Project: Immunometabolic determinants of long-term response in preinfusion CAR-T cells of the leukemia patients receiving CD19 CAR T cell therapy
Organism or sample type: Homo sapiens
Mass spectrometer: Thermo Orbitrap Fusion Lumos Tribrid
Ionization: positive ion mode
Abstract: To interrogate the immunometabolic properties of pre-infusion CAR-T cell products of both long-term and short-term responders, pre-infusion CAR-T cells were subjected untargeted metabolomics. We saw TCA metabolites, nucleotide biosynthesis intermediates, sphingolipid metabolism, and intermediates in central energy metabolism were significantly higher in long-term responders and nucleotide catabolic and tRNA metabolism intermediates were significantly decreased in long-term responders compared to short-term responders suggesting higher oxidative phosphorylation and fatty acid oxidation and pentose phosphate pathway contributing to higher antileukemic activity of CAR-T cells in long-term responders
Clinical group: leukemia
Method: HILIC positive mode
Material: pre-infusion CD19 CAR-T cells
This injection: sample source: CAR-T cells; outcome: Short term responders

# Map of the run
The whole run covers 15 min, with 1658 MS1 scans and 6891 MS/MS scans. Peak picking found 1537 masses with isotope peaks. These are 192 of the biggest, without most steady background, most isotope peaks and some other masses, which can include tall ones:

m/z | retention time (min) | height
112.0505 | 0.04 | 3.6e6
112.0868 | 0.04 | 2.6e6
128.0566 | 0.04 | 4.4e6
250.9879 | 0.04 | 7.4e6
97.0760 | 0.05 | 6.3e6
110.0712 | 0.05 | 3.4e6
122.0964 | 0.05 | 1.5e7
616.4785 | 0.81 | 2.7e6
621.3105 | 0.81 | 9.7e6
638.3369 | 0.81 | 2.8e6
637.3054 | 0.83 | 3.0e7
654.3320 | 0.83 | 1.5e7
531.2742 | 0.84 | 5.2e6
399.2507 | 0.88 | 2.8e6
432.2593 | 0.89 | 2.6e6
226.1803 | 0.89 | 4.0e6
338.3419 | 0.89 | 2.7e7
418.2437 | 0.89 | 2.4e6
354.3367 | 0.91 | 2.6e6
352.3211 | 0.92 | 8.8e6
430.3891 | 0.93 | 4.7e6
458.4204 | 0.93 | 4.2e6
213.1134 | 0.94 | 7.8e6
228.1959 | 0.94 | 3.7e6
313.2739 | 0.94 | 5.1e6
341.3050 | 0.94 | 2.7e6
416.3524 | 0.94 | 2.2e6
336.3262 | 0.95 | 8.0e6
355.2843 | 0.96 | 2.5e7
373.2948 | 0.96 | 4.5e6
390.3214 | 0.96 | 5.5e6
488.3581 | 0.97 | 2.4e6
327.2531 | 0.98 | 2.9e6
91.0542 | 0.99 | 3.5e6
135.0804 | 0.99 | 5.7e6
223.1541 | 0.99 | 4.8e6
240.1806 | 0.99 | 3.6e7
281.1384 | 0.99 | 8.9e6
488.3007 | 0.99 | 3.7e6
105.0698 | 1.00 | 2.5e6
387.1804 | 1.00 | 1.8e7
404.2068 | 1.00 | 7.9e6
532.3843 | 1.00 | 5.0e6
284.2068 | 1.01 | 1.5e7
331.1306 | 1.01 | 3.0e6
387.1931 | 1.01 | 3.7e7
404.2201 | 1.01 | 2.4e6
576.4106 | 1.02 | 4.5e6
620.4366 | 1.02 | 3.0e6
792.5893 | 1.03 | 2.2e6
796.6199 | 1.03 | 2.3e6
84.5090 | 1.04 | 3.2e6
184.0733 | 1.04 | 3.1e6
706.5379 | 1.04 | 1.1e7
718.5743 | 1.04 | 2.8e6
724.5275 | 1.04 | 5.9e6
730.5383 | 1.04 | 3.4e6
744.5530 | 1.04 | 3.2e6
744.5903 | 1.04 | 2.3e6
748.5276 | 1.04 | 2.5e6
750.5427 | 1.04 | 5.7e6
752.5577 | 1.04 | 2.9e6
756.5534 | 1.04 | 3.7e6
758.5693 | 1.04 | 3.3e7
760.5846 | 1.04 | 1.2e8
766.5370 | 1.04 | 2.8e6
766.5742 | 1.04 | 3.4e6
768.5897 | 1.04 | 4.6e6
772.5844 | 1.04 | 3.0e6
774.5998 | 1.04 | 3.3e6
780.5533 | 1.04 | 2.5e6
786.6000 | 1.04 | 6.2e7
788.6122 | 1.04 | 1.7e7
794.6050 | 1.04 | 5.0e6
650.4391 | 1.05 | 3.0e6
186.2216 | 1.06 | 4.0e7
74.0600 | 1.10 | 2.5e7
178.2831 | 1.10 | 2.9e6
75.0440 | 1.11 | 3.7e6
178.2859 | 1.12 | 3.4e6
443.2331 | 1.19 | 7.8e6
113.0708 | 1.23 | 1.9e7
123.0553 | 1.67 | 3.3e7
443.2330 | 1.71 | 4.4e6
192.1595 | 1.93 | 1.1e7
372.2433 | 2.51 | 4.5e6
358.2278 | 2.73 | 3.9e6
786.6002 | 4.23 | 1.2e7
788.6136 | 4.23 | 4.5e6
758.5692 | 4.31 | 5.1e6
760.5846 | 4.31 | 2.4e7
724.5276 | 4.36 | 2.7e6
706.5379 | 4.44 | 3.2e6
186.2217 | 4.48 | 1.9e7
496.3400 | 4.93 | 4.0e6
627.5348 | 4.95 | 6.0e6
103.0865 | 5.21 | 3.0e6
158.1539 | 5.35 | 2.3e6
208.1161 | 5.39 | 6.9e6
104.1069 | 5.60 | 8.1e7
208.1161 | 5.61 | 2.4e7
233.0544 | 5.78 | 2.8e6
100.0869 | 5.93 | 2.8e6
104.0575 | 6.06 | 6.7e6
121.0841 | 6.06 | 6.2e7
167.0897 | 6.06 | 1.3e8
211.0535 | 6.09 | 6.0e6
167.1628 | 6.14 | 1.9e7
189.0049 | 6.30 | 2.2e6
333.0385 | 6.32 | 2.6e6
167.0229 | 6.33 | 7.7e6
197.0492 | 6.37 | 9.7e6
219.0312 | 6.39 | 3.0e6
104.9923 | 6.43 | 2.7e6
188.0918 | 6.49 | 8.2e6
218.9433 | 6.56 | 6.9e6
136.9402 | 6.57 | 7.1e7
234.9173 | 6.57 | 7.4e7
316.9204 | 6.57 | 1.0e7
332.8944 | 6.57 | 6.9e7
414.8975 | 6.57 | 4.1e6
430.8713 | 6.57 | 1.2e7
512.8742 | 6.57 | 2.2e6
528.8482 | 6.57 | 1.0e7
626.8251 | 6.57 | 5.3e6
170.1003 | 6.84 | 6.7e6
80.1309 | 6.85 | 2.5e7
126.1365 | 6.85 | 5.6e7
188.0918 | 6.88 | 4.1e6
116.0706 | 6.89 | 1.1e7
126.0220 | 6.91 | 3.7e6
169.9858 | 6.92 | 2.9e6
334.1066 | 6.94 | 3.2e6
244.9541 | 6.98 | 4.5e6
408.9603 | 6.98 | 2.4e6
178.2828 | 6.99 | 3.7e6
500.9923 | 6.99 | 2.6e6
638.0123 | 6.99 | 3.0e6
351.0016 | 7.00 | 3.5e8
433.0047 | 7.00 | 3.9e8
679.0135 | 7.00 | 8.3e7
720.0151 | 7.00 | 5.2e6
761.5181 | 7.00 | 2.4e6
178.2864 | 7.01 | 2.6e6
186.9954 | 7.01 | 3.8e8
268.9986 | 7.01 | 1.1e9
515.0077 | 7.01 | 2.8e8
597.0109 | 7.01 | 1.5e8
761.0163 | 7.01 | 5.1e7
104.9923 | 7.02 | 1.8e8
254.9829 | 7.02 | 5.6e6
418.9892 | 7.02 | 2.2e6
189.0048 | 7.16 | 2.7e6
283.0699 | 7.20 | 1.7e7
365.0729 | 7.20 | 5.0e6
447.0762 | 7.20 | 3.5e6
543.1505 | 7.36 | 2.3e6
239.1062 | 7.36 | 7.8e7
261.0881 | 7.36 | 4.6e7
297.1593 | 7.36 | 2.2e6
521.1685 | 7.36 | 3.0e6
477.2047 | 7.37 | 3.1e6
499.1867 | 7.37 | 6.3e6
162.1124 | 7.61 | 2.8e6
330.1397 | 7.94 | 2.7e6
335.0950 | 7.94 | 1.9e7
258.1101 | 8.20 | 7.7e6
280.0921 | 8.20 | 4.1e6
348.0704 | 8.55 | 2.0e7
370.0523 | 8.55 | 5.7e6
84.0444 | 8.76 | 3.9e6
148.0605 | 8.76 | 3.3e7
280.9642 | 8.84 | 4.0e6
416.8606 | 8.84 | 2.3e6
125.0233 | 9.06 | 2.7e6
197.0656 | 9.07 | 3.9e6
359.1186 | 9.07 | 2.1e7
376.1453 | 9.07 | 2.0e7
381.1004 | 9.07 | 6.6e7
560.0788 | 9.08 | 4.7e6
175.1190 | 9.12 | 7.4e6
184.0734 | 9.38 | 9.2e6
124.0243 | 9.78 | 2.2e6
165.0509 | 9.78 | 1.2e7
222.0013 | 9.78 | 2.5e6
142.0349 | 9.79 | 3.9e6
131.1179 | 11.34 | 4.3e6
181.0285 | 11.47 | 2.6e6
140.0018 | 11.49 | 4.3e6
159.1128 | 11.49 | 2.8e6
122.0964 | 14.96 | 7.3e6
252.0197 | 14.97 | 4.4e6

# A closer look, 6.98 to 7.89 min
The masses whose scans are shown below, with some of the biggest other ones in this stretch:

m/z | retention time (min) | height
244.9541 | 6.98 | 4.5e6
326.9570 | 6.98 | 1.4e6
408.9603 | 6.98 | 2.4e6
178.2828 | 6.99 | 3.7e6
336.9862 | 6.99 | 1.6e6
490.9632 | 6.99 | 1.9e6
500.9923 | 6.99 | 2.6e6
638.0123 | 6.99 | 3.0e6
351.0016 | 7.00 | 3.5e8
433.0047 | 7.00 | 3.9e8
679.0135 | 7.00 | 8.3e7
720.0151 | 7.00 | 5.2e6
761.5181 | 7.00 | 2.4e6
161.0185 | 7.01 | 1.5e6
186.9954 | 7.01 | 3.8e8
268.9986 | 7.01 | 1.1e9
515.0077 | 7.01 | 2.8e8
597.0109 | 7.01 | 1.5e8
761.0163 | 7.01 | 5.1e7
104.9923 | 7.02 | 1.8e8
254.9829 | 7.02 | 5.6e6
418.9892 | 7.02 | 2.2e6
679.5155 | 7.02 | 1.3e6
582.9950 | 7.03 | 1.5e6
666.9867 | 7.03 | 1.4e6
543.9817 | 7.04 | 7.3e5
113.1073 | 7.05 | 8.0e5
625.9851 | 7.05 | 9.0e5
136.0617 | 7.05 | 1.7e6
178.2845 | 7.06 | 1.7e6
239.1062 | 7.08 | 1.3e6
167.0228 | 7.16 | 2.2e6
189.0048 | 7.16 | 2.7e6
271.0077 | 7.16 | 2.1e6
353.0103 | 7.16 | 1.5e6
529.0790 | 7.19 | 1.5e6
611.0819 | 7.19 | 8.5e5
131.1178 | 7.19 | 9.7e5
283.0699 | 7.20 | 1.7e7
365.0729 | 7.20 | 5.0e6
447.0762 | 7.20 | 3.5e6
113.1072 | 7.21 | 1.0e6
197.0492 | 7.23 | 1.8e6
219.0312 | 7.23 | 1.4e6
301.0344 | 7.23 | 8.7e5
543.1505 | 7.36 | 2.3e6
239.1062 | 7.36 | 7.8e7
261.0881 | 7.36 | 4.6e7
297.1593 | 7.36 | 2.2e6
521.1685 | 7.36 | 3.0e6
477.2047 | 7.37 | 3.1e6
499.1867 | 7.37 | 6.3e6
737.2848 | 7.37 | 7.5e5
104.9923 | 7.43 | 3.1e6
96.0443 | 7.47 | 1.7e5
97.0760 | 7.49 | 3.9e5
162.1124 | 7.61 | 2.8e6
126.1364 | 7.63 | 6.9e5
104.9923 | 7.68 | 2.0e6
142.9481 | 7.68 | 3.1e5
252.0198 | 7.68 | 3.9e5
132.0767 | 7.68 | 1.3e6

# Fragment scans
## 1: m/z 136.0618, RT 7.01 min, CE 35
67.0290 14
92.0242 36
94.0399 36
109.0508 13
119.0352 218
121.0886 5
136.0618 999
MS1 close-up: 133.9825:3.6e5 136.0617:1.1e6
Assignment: C5H5N5, seen as [M+H]+. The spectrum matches Adenine, n1cnc(N)c2nc[nH]c12 (MSI level 2).
Peaks:
  67.0290 C3H3N2+ (C2H3N3 lost)
  92.0242 C4H2N3+ (CH4N2 lost)
  94.0399 C4H4N3+ (CH2N2 lost)
  109.0508 C4H5N4+ (HCN lost)
  119.0352 C5H3N4+ (NH3 lost)
  136.0618 precursor

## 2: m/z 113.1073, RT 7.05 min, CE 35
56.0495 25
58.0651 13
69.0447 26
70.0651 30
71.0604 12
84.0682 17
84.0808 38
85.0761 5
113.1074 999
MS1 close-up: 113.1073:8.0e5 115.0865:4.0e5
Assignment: [M+H]+ of 1,4-Diazabicyclo[2.2.2]octane (C6H12N2); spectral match. C1CN2CCN1CC2. (Organoheterocyclic compounds / Diazinanes).
Peaks:
  56.0495 C3H6N+ (C3H7N lost)
  58.0651 C3H8N+ (C3H5N lost)
  70.0651 C4H8N+ (C2H5N lost)
  84.0808 C5H10N+ (CH3N lost)
  113.1074 precursor

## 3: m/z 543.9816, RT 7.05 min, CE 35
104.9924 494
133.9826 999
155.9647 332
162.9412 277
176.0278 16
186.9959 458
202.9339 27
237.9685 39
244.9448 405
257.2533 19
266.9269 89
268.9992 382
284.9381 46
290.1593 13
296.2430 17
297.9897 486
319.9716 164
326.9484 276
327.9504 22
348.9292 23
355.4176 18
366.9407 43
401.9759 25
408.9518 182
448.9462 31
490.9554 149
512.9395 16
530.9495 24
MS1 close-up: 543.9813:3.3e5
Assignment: Likely inorganic or metal-containing ion. Estimated probability 0.80.

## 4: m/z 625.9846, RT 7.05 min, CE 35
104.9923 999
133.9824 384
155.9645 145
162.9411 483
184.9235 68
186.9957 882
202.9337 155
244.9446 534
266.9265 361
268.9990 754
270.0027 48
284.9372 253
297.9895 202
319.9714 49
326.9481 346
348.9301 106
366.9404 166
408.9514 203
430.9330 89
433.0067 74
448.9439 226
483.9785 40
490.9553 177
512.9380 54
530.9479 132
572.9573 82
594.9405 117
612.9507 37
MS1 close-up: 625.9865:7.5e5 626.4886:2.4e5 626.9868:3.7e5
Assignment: Likely inorganic or metal-containing ion. Estimated probability 0.80.

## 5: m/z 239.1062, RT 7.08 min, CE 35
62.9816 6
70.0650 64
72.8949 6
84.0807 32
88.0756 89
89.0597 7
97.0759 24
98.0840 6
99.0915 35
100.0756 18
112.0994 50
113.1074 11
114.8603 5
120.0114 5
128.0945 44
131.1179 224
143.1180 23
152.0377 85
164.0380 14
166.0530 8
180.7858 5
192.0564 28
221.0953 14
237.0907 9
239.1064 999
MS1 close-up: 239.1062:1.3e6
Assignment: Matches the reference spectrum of 4-(2-Hydroxyethyl)-1-piperazineethanesulfonic acid. Formula C8H18N2O4S, ion [M+H]+, structure O=S(=O)(O)CCN1CCN(CCO)CC1. (Organoheterocyclic compounds > Diazinanes).
Peaks:
  70.0650 C4H8N+
  84.0807 C5H10N+
  88.0756 C4H10NO+
  97.0759 C5H9N2+
  99.0915 C5H11N2+
  100.0756 C5H10NO+
  131.1179 C6H15N2O+
  143.1180 C7H15N2O+ (CH4O3S lost)
  152.0377 C4H10NO3S+ (C4H9NO lost)
  164.0380 C5H10NO3S+ (C3H9NO lost)
  221.0953 C8H17N2O3S+ (H2O lost)
  239.1064 precursor

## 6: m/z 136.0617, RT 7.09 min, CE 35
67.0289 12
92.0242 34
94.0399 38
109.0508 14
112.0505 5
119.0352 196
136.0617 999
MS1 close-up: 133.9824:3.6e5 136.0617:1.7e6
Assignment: [M+H]+, C5H5N5, Nc1ncnc2[nH]cnc12, Adenine [level 2].
Peaks:
  67.0289 C3H3N2+ (C2H3N3 lost)
  92.0242 C4H2N3+ (CH4N2 lost)
  94.0399 C4H4N3+ (CH2N2 lost)
  109.0508 C4H5N4+ (HCN lost)
  119.0352 C5H3N4+ (NH3 lost)
  136.0617 precursor

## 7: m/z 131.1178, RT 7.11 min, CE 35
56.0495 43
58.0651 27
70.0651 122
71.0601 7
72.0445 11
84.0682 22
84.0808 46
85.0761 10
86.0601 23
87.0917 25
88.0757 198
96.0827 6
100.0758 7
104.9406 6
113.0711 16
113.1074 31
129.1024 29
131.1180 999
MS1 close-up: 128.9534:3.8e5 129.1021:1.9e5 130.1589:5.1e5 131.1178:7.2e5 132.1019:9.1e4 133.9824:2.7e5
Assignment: [M+H]+ of C6H14N2O. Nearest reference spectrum 1-Piperazineethanol, OCCN1CCNCC1; the fit is partial, so an isomer is as likely.
Peaks:
  56.0495 C3H6N+ (C3H9NO lost)
  58.0651 C3H8N+ (C3H7NO lost)
  70.0651 C4H8N+ (C2H7NO lost)
  84.0808 C5H10N+ (CH5NO lost)
  88.0757 C4H10NO+ (C2H5N lost)
  113.1074 C6H13N2+ (H2O lost)
  131.1180 precursor

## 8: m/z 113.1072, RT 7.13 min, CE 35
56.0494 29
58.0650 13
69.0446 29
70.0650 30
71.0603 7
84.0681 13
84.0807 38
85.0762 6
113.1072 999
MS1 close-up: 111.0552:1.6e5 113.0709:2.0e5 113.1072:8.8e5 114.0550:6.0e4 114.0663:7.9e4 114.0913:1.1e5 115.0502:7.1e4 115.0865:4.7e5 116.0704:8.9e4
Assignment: 1,4-Diazabicyclo[2.2.2]octane, C6H12N2, [M+H]+, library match (level 2). SMILES C1CN2CCN1CC2. Belongs to Organoheterocyclic compounds / Diazinanes.
Peaks:
  56.0494 C3H6N+ (C3H7N lost)
  58.0650 C3H8N+ (C3H5N lost)
  70.0650 C4H8N+ (C2H5N lost)
  84.0807 C5H10N+ (CH3N lost)
  113.1072 precursor

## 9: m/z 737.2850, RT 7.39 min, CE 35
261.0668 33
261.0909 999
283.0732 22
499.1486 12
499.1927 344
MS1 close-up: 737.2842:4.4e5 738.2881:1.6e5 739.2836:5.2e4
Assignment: Candidate ion formulas, none certain: C36H51O12P2+, score 0.45; C37H45N4O10S+, score 0.13. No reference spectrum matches.

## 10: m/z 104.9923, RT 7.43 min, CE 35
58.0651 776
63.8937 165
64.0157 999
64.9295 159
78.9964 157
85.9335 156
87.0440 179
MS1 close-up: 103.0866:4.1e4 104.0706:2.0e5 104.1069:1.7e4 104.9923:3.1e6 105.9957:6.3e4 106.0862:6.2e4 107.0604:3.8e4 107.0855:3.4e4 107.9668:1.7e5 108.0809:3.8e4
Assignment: No formula scored well. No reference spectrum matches.

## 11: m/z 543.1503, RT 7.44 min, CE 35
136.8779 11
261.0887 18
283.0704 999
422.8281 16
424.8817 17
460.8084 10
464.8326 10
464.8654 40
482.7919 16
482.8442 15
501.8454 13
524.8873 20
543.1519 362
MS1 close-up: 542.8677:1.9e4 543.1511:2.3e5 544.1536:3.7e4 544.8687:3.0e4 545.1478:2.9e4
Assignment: No formula scored well. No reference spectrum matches.

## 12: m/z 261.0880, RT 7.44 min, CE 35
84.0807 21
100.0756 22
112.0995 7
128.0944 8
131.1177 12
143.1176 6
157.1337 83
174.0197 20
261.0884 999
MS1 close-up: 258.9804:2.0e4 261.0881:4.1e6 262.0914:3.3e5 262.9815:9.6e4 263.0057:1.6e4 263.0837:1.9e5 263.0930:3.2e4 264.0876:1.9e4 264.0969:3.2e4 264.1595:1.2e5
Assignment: Likely 4-(2-Hydroxyethyl)-1-piperazineethanesulfonic acid, O=S(=O)(O)CCN1CCN(CCO)CC1 (C8H18N2O4S, [M+Na]+). Estimated probability 0.88.
Peaks:
  84.0807 C5H10N+
  100.0756 C5H10NO+
  131.1177 C6H15N2O+
  143.1176 C7H15N2O+
  157.1337 C8H17N2O+
  174.0197 C4H9NNaO3S+ (C4H9NO lost)
  261.0884 precursor
Possible structures for C8H18N2O4S [M+Na]+ (probability):
  4-(2-Hydroxyethyl)-1-piperazineethanesulfonic acid, O=S(=O)(O)CCN1CCN(CCO)CC1 0.88
  not listed 0.12

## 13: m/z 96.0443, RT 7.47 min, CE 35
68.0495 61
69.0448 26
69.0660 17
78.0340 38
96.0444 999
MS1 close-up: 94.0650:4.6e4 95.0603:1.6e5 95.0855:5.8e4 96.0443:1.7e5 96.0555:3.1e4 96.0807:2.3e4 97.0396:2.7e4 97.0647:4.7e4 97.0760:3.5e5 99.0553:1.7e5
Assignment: Likely formula C5H5NO ([M+H]+, ion C5H6NO+). This scan alone may not settle the call. Estimated probability 0.91.
Peaks:
  68.0495 C4H6N+ (CO lost)
  78.0340 C5H4N+ (H2O lost)
  96.0444 precursor
Possible structures for C5H5NO [M+H]+ (probability):
  3-hydroxypyridine, Oc1cccnc1 0.28
  2-Pyridone, O=c1cccc[nH]1 0.10
  4-Pyridinol, O=c1cc[nH]cc1 0.09
  not listed 0.53

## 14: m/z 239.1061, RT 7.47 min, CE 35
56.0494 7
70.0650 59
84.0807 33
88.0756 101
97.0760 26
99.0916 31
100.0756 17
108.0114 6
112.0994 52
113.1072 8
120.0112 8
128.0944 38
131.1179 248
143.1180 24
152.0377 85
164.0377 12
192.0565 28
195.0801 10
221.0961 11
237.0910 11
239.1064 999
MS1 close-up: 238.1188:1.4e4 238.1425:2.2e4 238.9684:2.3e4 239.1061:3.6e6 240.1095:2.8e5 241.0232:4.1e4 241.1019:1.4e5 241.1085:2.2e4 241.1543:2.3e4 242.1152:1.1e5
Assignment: Appears at about the same time as scan 12, and the two masses fit one molecule, C8H18N2O4S, as [M+Na]+ there and [M+H]+ here. Putatively 4-(2-Hydroxyethyl)-1-piperazineethanesulfonic acid (C8H18N2O4S, [M+H]+): O=S(=O)(O)CCN1CCN(CCO)CC1. Class: Organoheterocyclic compounds / Diazinanes.
Peaks:
  70.0650 C4H8N+
  84.0807 C5H10N+
  88.0756 C4H10NO+
  97.0760 C5H9N2+
  99.0916 C5H11N2+
  100.0756 C5H10NO+
  131.1179 C6H15N2O+
  143.1180 C7H15N2O+ (CH4O3S lost)
  152.0377 C4H10NO3S+ (C4H9NO lost)
  164.0377 C5H10NO3S+ (C3H9NO lost)
  195.0801 C6H15N2O3S+ (C2H4O lost)
  221.0961 C8H17N2O3S+ (H2O lost)
  239.1064 precursor

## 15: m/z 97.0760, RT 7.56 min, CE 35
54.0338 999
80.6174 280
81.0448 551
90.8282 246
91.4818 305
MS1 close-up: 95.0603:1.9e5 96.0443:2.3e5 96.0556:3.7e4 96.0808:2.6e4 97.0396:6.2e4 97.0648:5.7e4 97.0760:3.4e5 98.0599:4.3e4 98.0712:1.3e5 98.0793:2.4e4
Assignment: Likely formula C5H8N2 ([M+H]+, ion C5H9N2+). This scan alone may not settle the call. Estimated probability 0.88.
Peaks:
  54.0338 C3H4N+ (C2H5N lost)
  81.0448 C4H5N2+ (CH4 lost)
Possible structures for C5H8N2 [M+H]+ (probability):
  3,5-Dimethylpyrazole, Cc1cc(C)[nH]n1 0.40
  1,2-Dimethylimidazole, Cc1nccn1C 0.11
  1,5-Dimethyl-1H-imidazole, Cc1cncn1C 0.04
  not listed 0.45

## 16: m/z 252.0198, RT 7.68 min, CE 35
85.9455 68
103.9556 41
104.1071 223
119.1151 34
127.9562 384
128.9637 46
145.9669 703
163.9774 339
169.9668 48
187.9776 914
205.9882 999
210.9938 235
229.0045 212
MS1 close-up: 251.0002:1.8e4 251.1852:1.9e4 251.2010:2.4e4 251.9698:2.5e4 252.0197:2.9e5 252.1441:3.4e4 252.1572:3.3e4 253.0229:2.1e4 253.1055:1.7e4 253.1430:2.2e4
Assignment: Likely inorganic or metal-containing ion. Estimated probability 0.80.

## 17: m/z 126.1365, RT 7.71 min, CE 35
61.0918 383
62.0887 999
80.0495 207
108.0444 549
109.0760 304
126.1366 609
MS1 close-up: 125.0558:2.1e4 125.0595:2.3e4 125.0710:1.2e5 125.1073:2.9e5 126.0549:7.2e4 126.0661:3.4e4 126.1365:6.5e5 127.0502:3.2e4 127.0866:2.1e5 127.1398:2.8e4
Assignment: No formula scored well. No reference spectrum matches.

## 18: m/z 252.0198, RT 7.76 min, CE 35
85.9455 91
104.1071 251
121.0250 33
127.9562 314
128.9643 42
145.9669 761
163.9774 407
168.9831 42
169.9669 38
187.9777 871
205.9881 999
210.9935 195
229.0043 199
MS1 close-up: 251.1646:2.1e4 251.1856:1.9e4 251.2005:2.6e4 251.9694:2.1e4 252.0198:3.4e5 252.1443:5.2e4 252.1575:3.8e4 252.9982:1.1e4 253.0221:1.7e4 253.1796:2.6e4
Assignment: Likely inorganic or metal-containing ion. Estimated probability 0.80.

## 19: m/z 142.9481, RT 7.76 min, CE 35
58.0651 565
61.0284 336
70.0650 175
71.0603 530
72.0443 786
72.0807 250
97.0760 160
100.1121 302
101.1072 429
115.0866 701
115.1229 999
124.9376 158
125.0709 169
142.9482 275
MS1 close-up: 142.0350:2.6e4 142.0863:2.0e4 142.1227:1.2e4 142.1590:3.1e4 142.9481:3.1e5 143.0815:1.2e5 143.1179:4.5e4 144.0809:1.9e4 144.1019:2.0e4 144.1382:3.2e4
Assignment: Losses from the precursor: H2O to 124.9376. No formula scored well. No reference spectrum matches.

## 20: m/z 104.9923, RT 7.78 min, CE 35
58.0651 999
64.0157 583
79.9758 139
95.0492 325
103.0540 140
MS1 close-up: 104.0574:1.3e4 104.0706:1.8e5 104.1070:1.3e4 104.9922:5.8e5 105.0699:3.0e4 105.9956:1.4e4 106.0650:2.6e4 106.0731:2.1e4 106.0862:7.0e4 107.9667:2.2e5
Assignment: No formula scored well. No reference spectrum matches.

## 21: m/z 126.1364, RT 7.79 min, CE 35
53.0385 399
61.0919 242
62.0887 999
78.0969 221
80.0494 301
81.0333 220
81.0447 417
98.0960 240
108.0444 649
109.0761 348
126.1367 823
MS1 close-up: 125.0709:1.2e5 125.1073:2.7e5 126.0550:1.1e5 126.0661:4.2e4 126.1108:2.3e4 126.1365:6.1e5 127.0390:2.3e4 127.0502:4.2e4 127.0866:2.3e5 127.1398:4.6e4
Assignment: No formula scored well. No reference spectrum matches.

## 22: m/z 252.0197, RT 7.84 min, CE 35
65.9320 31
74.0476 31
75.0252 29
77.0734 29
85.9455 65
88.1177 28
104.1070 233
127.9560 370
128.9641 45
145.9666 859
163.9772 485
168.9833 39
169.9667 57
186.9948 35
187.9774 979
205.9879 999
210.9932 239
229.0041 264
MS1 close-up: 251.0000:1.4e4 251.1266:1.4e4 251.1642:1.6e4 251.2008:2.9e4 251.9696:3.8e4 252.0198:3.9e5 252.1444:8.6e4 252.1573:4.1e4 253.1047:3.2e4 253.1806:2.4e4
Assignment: Likely inorganic or metal-containing ion. Estimated probability 0.80.

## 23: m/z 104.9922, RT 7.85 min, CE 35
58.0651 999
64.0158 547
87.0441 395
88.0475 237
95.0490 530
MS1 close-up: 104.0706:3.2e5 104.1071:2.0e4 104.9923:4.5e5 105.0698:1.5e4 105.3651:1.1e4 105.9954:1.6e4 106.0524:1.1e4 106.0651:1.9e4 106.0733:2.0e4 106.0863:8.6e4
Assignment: No formula scored well. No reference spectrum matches.

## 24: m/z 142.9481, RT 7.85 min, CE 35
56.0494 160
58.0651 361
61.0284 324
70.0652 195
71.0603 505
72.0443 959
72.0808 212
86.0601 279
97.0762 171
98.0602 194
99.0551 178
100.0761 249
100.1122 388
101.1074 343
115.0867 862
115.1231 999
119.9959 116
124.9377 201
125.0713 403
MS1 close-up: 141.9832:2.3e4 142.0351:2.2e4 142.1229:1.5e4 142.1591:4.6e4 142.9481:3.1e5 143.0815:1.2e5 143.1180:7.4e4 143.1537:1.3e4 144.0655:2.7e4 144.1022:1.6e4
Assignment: Losses from the precursor: H2O to 124.9377. No formula scored well. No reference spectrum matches.

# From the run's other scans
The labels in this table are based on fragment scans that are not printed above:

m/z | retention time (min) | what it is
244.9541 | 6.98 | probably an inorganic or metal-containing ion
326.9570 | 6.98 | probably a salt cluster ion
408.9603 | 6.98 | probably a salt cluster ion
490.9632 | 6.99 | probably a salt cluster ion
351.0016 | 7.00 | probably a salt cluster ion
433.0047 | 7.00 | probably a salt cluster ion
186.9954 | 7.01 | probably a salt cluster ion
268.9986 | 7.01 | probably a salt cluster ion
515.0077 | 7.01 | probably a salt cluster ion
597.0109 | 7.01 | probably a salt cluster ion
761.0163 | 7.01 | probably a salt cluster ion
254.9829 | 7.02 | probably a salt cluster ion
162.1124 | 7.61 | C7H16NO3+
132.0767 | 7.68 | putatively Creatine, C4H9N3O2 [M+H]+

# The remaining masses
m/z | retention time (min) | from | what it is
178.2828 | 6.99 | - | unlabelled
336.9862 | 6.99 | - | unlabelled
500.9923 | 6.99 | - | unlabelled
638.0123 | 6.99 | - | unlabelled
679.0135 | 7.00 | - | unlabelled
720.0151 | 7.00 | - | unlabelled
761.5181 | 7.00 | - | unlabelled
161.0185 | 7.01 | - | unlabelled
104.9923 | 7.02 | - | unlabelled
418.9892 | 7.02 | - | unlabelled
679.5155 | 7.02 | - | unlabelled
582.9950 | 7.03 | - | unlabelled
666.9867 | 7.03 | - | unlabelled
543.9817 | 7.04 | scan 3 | probably an inorganic or metal-containing ion
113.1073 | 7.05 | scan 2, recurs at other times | putatively 1,4-Diazabicyclo[2.2.2]octane, C6H12N2 [M+H]+, usually a lab contaminant (perhaps background, or a peak's tail)
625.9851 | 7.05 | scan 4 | probably an inorganic or metal-containing ion
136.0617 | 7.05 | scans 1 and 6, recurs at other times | putatively Adenine, C5H5N5 [M+H]+ (perhaps background, or a peak's tail)
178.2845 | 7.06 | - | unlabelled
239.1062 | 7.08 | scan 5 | putatively 4-(2-Hydroxyethyl)-1-piperazineethanesulfonic acid, C8H18N2O4S [M+H]+, usually a lab contaminant
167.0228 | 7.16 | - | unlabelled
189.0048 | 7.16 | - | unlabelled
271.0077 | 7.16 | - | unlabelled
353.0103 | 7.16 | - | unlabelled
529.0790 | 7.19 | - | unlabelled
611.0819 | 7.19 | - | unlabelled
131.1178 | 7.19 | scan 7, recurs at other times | tentatively 1-Piperazineethanol or an isomer, C6H14N2O [M+H]+, usually a lab contaminant (perhaps background, or a peak's tail)
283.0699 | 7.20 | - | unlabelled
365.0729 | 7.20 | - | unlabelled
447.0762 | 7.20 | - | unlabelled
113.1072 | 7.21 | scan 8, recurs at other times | putatively 1,4-Diazabicyclo[2.2.2]octane, C6H12N2 [M+H]+, usually a lab contaminant (perhaps background, or a peak's tail)
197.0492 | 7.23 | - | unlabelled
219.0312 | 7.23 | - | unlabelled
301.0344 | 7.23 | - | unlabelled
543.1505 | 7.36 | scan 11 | unlabelled
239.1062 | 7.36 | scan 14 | putatively 4-(2-Hydroxyethyl)-1-piperazineethanesulfonic acid, C8H18N2O4S [M+H]+, usually a lab contaminant
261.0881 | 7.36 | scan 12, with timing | probably [M+Na]+ of the molecule that gives 239.1062 (C8H18N2O4S), usually a lab contaminant
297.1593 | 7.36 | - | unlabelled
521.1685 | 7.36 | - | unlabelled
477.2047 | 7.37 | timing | probably [2M+H]+ of the molecule that gives 239.1062 (C8H18N2O4S), usually a lab contaminant
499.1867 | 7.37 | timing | probably [2M+Na]+ of the molecule that gives 239.1062 (C8H18N2O4S), usually a lab contaminant
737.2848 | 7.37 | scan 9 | unlabelled
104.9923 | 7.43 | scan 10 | unlabelled
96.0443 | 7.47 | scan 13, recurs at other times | probably C5H5NO [M+H]+ (perhaps background, or a peak's tail)
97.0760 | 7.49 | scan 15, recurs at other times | probably C5H8N2 [M+H]+ (perhaps background, or a peak's tail)
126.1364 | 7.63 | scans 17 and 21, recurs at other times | unlabelled (perhaps background, or a peak's tail)
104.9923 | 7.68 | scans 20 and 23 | unlabelled
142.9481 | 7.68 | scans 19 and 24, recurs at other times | unlabelled (perhaps background, or a peak's tail)
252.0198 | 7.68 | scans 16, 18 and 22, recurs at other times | probably an inorganic or metal-containing ion (perhaps background, or a peak's tail)

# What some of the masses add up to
- At 7.36 min, 4 masses probably come from one molecule, putatively 4-(2-Hydroxyethyl)-1-piperazineethanesulfonic acid (C8H18N2O4S), usually a lab contaminant: 239.1062 [M+H]+, 261.0881 [M+Na]+, 477.2047 [2M+H]+ and 499.1867 [2M+Na]+.